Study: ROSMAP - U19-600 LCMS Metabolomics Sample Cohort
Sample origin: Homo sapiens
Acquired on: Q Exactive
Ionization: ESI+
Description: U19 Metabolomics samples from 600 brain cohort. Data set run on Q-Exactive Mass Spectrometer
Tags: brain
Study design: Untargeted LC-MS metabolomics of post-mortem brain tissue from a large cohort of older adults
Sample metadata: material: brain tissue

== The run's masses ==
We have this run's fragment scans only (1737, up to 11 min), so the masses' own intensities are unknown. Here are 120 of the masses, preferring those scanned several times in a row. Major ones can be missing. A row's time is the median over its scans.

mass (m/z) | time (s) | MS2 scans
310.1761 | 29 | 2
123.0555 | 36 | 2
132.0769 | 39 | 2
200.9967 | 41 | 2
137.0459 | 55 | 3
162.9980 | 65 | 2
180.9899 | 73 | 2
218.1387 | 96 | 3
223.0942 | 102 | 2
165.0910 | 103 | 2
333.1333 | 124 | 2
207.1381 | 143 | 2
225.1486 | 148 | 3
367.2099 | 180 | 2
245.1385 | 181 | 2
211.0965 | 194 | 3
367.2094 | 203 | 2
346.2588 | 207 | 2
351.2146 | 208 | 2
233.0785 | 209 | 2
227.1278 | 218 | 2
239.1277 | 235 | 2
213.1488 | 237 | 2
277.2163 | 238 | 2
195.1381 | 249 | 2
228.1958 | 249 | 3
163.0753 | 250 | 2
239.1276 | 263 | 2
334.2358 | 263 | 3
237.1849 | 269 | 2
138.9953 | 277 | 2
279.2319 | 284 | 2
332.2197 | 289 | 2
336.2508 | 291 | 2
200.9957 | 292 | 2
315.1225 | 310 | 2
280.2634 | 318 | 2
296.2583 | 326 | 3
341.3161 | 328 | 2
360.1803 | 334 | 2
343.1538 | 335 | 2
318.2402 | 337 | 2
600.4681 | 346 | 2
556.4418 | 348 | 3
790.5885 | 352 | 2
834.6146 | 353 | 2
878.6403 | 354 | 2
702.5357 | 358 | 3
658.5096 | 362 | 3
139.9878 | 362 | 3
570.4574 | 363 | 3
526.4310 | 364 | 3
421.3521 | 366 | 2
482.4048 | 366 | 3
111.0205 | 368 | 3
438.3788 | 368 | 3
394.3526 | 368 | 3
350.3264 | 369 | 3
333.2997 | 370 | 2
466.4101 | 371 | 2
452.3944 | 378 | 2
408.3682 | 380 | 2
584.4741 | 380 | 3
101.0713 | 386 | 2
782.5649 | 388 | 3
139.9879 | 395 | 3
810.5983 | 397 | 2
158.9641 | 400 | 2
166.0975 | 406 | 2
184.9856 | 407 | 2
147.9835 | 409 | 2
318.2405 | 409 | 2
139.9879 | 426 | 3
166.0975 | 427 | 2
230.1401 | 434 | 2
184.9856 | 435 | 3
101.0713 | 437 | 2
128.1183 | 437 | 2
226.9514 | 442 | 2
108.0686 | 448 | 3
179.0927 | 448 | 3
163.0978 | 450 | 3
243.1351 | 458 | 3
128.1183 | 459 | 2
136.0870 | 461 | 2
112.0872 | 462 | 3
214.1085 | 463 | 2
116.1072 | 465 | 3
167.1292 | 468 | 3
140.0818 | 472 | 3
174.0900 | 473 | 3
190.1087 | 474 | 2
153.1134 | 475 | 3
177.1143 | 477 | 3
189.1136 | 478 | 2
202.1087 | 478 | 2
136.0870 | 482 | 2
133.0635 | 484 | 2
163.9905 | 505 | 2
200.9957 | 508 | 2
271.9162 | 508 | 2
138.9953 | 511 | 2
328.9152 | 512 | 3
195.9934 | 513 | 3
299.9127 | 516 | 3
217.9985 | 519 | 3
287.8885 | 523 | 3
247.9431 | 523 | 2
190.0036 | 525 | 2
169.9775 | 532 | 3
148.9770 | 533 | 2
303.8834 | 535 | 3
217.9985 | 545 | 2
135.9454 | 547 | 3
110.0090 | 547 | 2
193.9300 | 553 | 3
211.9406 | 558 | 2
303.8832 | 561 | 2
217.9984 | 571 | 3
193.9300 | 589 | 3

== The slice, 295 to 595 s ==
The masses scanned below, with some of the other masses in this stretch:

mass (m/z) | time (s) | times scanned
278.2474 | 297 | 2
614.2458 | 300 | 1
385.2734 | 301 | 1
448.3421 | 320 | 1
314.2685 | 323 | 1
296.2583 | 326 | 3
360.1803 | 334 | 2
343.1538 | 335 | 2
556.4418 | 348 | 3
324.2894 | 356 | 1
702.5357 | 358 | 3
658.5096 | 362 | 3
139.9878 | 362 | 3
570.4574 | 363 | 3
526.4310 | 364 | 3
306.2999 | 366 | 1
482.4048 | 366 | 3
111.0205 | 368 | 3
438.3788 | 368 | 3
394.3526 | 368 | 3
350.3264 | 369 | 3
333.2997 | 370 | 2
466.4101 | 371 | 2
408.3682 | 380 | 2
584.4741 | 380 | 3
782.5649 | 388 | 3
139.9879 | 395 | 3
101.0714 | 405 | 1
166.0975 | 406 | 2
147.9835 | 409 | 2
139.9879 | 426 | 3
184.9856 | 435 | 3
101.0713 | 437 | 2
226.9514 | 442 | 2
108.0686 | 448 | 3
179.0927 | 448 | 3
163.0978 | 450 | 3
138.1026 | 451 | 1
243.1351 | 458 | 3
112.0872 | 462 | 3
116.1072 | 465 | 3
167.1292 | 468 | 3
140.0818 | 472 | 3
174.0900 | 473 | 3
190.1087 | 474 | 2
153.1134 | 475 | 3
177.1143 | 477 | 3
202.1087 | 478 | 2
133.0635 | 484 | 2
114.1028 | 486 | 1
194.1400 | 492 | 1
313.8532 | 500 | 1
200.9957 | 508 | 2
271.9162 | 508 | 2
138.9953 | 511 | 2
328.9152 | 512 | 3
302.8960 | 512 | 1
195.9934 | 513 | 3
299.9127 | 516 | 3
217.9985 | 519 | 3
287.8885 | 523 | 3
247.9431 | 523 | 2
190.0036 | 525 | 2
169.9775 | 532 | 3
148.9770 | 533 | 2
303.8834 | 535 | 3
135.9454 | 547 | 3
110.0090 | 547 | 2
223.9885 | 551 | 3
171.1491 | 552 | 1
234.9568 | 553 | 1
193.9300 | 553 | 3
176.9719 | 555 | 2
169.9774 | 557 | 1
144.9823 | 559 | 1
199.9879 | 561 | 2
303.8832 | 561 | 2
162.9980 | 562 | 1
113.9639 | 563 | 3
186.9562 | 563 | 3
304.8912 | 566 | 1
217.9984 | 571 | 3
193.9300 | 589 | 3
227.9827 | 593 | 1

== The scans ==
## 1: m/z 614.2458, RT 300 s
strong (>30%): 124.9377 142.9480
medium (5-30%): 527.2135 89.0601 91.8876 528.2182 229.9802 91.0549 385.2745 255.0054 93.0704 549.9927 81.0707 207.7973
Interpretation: Fragments with one fitting formula: 93.0704 C7H9+, 91.0549 C7H7+, 89.0601 C4H9O2+. No confident formula. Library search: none.

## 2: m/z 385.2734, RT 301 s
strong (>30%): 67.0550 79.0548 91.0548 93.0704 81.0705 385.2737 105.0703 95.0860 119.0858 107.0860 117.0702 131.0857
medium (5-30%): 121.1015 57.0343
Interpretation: Ion formula C25H37O3+; adduct and structure open.
Assigned peaks:
- 57.0343 C3H5O+
- 67.0550 C5H7+
- 79.0548 C6H7+
- 81.0705 C6H9+
- 91.0548 C7H7+
- 93.0704 C7H9+
- 95.0860 C7H11+
- 105.0703 C8H9+
- 107.0860 C8H11+
- 117.0702 C9H9+
- 119.0858 C9H11+
- 121.1015 C9H13+
- 131.0857 C10H11+
- 385.2737 C25H37O3+ (precursor)

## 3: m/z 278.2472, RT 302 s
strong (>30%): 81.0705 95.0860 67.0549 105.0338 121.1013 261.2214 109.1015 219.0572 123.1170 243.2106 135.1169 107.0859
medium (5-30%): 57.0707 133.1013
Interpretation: Probably FA 18:3 amide, C18H31NO, as [M+H]+.
Assigned peaks:
- 57.0707 C4H9+
- 67.0549 C5H7+
- 81.0705 C6H9+
- 95.0860 C7H11+
- 105.0338 C7H5O+
- 107.0859 C8H11+
- 109.1015 C8H13+
- 121.1013 C9H13+
- 123.1170 C9H15+
- 133.1013 C10H13+
- 135.1169 C10H15+
- 243.2106 C18H27+ (H2O + NH3 lost)
- 261.2214 C18H29O+ (NH3 lost)

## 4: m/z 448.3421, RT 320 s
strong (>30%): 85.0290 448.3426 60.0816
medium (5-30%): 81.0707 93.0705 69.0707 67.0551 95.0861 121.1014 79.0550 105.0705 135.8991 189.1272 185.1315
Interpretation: Ion formula C27H46NO4+; adduct and structure open.
Assigned peaks:
- 60.0816 C3H10N+
- 67.0551 C5H7+
- 69.0707 C5H9+
- 79.0550 C6H7+
- 81.0707 C6H9+
- 85.0290 C4H5O2+
- 93.0705 C7H9+
- 95.0861 C7H11+
- 105.0705 C8H9+
- 121.1014 C9H13+
- 189.1272 C13H17O+
- 448.3426 C27H46NO4+ (precursor)

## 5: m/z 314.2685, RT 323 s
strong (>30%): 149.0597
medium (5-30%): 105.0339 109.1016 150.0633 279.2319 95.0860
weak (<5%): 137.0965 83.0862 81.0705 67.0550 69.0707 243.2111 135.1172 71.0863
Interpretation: Ion formula C18H36NO3+; adduct and structure open.

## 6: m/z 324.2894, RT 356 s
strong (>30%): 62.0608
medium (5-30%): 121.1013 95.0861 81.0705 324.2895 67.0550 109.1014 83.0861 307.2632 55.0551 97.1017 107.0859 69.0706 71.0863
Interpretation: Level 3: NAE 18:2 | C20H37NO2 | [M+H]+.
Assigned peaks:
- 55.0551 C4H7+
- 62.0608 C2H8NO+
- 67.0550 C5H7+
- 69.0706 C5H9+
- 71.0863 C5H11+
- 81.0705 C6H9+
- 83.0861 C6H11+
- 95.0861 C7H11+
- 97.1017 C7H13+
- 107.0859 C8H11+
- 109.1014 C8H13+
- 121.1013 C9H13+
- 307.2632 C20H35O2+ (NH3 lost)
- 324.2895 C20H38NO2+ (precursor)

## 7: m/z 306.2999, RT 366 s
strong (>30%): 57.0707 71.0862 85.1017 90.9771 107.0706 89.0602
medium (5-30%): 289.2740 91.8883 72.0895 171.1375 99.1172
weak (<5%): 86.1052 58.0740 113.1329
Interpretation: Ion C17H40NO3+, likely [M+NH4]+ of C17H36O3; structure open.
Structure candidates for C17H36O3 [M+NH4]+, most likely first:
- 2-(2-tridecoxyethoxy)ethanol, CCCCCCCCCCCCCOCCOCCO 0.16
- not listed 0.84
Assigned peaks:
- 57.0707 C4H9+
- 71.0862 C5H11+
- 85.1017 C6H13+
- 99.1172 C7H15+
- 107.0706 C4H11O3+
- 289.2740 C17H37O3+ (NH3 lost)

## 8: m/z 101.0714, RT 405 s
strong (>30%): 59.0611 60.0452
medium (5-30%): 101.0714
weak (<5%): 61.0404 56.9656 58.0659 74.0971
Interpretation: Ion formula C4H9N2O+; adduct and structure open. Likely class: Carboxylic acids and derivatives.
Assigned peaks:
- 59.0611 C2H7N2+ (C2H2O lost)
- 60.0452 C2H6NO+ (C2H3N lost)
- 101.0714 C4H9N2O+ (precursor)

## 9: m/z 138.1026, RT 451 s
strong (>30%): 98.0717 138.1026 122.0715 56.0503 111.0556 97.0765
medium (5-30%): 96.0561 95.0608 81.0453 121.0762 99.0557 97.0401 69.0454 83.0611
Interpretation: Ion formula C7H12N3+; adduct and structure open.
Assigned peaks:
- 56.0503 C3H6N+ (C4H6N2 lost)
- 69.0454 C3H5N2+ (C4H7N lost)
- 81.0453 C4H5N2+ (C3H7N lost)
- 83.0611 C4H7N2+ (C3H5N lost)
- 95.0608 C5H7N2+ (C2H5N lost)
- 96.0561 C4H6N3+ (C3H6 lost)
- 97.0765 C5H9N2+ (C2H3N lost)
- 98.0717 C4H8N3+ (C3H4 lost)
- 121.0762 C7H9N2+ (NH3 lost)
- 122.0715 C6H8N3+ (CH4 lost)
- 138.1026 C7H12N3+ (precursor)

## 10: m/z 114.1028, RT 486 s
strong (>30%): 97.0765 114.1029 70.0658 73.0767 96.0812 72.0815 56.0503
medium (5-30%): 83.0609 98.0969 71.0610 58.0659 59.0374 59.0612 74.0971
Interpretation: Ion formula C5H12N3+; adduct and structure open.
Assigned peaks:
- 56.0503 C3H6N+ (C2H6N2 lost)
- 58.0659 C3H8N+ (C2H4N2 lost)
- 59.0612 C2H7N2+ (C3H5N lost)
- 70.0658 C4H8N+ (CH4N2 lost)
- 71.0610 C3H7N2+ (C2H5N lost)
- 72.0815 C4H10N+ (CH2N2 lost)
- 73.0767 C3H9N2+ (C2H3N lost)
- 74.0971 C4H12N+ (CN2 lost)
- 83.0609 C4H7N2+ (CH5N lost)
- 97.0765 C5H9N2+ (NH3 lost)
- 114.1029 C5H12N3+ (precursor)

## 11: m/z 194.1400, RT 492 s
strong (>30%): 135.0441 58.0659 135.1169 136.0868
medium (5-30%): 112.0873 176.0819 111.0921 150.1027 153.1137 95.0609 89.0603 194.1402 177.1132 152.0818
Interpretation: Ion C9H16N5+, likely [M+H]+ of C9H15N5; structure open.
Structure candidates for C9H15N5 [M+H]+, most likely first:
- Alvameline, CCn1nnc(C2=CCCN(C)C2)n1 0.10
- not listed 0.90
Assigned peaks:
- 58.0659 C3H8N+
- 95.0609 C5H7N2+ (C4H9N3 lost)
- 111.0921 C6H11N2+ (C3H5N3 lost)
- 112.0873 C5H10N3+ (C4H6N2 lost)
- 136.0868 C7H10N3+ (C2H6N2 lost)
- 150.1027 C8H12N3+ (CH4N2 lost)
- 153.1137 C7H13N4+ (C2H3N lost)
- 194.1402 C9H16N5+ (precursor)

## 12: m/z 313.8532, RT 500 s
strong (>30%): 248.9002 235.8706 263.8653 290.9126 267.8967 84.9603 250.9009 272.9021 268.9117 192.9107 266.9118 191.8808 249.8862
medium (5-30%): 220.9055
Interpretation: Likely inorganic or metal-containing ion.

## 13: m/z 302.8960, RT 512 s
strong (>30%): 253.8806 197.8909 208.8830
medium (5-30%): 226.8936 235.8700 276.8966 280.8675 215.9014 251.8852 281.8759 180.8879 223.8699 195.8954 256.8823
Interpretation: Likely inorganic or metal-containing ion.

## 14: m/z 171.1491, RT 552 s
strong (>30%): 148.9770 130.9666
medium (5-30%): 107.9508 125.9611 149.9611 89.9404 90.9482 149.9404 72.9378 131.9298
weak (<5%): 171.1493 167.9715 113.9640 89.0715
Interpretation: Ion formula probably C9H19N2O+. Some main peaks are unassigned, so the spectrum may be mixed.

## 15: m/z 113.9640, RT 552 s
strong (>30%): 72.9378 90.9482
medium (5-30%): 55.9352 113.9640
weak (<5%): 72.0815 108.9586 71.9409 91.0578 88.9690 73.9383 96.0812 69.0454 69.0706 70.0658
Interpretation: Reads as iron adduct ion (FeC2H4NO+).

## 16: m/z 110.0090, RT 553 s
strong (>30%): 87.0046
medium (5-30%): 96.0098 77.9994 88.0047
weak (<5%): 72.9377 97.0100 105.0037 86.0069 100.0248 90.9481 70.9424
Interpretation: Reads as magnesium adduct ion (MgC3H4NO2+). A better scan would help confirm this.

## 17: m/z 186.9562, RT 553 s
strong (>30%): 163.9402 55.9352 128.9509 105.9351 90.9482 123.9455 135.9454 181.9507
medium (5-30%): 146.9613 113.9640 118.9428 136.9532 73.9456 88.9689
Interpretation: Likely inorganic or metal-containing ion.

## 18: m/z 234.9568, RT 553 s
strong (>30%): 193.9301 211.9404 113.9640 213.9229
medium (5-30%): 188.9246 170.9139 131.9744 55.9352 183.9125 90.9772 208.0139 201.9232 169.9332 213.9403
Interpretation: Likely inorganic or metal-containing ion.

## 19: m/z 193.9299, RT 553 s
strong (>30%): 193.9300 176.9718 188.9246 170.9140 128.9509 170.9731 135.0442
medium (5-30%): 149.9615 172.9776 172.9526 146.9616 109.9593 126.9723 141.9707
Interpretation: Likely inorganic or metal-containing ion.

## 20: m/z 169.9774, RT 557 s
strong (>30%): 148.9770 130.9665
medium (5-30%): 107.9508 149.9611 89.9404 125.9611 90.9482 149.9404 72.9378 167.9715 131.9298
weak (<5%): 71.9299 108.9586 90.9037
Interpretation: Likely inorganic or metal-containing ion.

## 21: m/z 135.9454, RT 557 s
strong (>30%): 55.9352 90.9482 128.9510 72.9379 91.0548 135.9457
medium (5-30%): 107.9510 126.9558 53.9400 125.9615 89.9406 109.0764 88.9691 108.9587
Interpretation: Likely inorganic or metal-containing ion.

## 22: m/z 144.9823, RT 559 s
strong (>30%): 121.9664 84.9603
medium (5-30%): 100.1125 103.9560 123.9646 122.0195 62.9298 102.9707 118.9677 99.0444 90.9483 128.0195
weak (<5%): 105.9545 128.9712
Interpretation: Likely inorganic or metal-containing ion.

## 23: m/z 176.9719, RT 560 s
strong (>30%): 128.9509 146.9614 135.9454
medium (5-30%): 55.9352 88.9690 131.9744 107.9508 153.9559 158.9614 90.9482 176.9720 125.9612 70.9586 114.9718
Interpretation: Likely inorganic or metal-containing ion.

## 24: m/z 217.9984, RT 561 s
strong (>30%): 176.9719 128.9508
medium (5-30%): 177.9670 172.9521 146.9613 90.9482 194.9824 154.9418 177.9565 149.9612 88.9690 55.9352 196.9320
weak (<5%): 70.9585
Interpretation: Likely inorganic or metal-containing ion.

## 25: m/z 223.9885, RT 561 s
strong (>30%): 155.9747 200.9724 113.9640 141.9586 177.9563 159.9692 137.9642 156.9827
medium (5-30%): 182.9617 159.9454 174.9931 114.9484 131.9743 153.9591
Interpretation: Likely inorganic or metal-containing ion.

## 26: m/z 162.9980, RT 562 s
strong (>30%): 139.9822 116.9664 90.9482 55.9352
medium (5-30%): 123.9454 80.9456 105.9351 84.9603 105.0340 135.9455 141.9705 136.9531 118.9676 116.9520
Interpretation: Likely inorganic or metal-containing ion.

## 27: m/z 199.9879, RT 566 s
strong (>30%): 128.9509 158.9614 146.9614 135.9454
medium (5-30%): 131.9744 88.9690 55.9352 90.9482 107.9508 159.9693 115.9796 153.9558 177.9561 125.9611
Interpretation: Likely inorganic or metal-containing ion.

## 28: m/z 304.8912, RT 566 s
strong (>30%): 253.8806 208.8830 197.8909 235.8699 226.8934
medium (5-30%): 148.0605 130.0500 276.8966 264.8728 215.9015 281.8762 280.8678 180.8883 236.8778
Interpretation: Likely inorganic or metal-containing ion.

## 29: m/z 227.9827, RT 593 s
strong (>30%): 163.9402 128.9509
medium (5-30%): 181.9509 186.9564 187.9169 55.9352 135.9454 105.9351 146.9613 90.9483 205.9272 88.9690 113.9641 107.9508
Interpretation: Likely inorganic or metal-containing ion.

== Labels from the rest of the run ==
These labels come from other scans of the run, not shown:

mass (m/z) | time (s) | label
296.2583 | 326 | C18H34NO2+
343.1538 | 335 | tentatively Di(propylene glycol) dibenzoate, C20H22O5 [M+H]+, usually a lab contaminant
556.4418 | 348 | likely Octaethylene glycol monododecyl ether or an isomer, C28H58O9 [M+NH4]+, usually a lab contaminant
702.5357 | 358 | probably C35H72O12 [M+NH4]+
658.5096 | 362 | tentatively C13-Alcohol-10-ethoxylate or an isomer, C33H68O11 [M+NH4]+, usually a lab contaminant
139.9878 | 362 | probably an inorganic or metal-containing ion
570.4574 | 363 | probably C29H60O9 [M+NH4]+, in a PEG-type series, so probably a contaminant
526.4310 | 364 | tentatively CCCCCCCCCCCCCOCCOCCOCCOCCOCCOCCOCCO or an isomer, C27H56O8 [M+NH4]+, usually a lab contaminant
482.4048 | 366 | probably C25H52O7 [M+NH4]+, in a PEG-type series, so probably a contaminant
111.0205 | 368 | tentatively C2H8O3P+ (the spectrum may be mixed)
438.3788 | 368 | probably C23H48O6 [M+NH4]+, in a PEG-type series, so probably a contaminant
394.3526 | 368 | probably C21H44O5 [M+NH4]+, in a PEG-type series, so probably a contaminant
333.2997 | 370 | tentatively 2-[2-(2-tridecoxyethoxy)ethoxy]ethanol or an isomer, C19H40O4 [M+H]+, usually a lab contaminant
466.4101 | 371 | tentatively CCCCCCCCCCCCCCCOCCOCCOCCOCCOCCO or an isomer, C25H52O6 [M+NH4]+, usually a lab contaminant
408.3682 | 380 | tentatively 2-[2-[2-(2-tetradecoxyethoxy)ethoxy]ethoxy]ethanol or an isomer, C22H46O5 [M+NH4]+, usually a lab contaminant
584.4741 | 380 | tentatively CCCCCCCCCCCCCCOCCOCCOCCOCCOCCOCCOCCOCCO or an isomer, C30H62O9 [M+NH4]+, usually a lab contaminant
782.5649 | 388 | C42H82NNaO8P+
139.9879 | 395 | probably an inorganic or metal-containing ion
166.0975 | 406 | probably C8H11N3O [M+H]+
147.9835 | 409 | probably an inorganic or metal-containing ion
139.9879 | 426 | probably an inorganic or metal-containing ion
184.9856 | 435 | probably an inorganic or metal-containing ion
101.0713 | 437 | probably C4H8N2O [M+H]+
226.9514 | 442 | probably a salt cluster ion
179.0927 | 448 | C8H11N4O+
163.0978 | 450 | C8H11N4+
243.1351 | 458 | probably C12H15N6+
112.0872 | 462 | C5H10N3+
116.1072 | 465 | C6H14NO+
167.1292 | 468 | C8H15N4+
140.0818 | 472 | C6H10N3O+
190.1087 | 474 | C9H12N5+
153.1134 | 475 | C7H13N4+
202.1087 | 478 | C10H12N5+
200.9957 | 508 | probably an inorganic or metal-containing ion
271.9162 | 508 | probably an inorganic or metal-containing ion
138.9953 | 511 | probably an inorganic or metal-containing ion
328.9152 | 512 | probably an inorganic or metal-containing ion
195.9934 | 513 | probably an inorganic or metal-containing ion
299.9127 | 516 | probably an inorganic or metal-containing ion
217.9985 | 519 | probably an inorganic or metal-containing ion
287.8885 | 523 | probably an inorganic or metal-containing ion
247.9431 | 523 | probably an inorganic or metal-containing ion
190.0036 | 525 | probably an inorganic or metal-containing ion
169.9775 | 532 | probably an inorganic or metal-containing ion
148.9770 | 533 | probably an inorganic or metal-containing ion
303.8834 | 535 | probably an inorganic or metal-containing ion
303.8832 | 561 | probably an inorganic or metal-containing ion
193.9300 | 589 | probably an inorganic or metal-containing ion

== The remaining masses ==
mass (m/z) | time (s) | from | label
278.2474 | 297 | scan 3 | likely FA 18:3 amide, C18H31NO [M+H]+
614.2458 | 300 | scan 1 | not assigned
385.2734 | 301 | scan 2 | C25H37O3+
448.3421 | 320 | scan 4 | C27H46NO4+
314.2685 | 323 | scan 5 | probably C18H36NO3+
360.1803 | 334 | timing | probably [M+NH4]+ of the molecule that gives 343.1538 (tentatively Di(propylene glycol) dibenzoate), usually a lab contaminant
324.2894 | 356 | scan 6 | NAE 18:2, C20H37NO2 [M+H]+
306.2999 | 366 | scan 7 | probably C17H36O3 [M+NH4]+, in a PEG-type series, so probably a contaminant
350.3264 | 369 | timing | probably [M+NH4]+ of the molecule that gives 333.2997 (tentatively 2-[2-(2-tridecoxyethoxy)ethoxy]ethanol or an isomer), usually a lab contaminant
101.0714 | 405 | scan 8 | C4H9N2O+
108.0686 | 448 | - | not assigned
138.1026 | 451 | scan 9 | C7H12N3+
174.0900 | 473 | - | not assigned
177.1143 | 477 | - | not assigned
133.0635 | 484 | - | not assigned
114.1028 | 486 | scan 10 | C5H12N3+
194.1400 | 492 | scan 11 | probably C9H15N5 [M+H]+
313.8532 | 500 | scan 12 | probably an inorganic or metal-containing ion
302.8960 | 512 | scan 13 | probably an inorganic or metal-containing ion
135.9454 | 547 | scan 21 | probably an inorganic or metal-containing ion
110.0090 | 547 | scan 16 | probably a magnesium adduct ion
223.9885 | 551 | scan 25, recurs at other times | probably an inorganic or metal-containing ion (perhaps background, or a peak's tail)
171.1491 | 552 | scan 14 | tentatively C9H19N2O+ (the spectrum may be mixed)
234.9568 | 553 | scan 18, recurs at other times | probably an inorganic or metal-containing ion (perhaps background, or a peak's tail)
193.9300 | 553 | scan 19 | probably an inorganic or metal-containing ion
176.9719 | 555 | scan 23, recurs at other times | probably an inorganic or metal-containing ion (perhaps background, or a peak's tail)
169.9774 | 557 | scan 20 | probably an inorganic or metal-containing ion
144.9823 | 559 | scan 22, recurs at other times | probably an inorganic or metal-containing ion (perhaps background, or a peak's tail)
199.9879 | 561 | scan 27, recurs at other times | probably an inorganic or metal-containing ion (perhaps background, or a peak's tail)
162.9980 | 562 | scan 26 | probably an inorganic or metal-containing ion
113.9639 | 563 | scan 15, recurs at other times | probably an iron adduct ion (perhaps background, or a peak's tail)
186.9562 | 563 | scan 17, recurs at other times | probably an inorganic or metal-containing ion (perhaps background, or a peak's tail)
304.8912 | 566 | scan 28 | probably an inorganic or metal-containing ion
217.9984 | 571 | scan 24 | probably an inorganic or metal-containing ion
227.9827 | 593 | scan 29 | probably an inorganic or metal-containing ion

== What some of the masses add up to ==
- At 335 s, 2 masses probably come from one molecule, tentatively Di(propylene glycol) dibenzoate (C20H22O5), usually a lab contaminant: 343.1538 [M+H]+ and 360.1803 [M+NH4]+.
- At 370 s, 2 masses probably come from one molecule, tentatively 2-[2-(2-tridecoxyethoxy)ethoxy]ethanol or an isomer (C19H40O4), usually a lab contaminant: 333.2997 [M+H]+ and 350.3264 [M+NH4]+.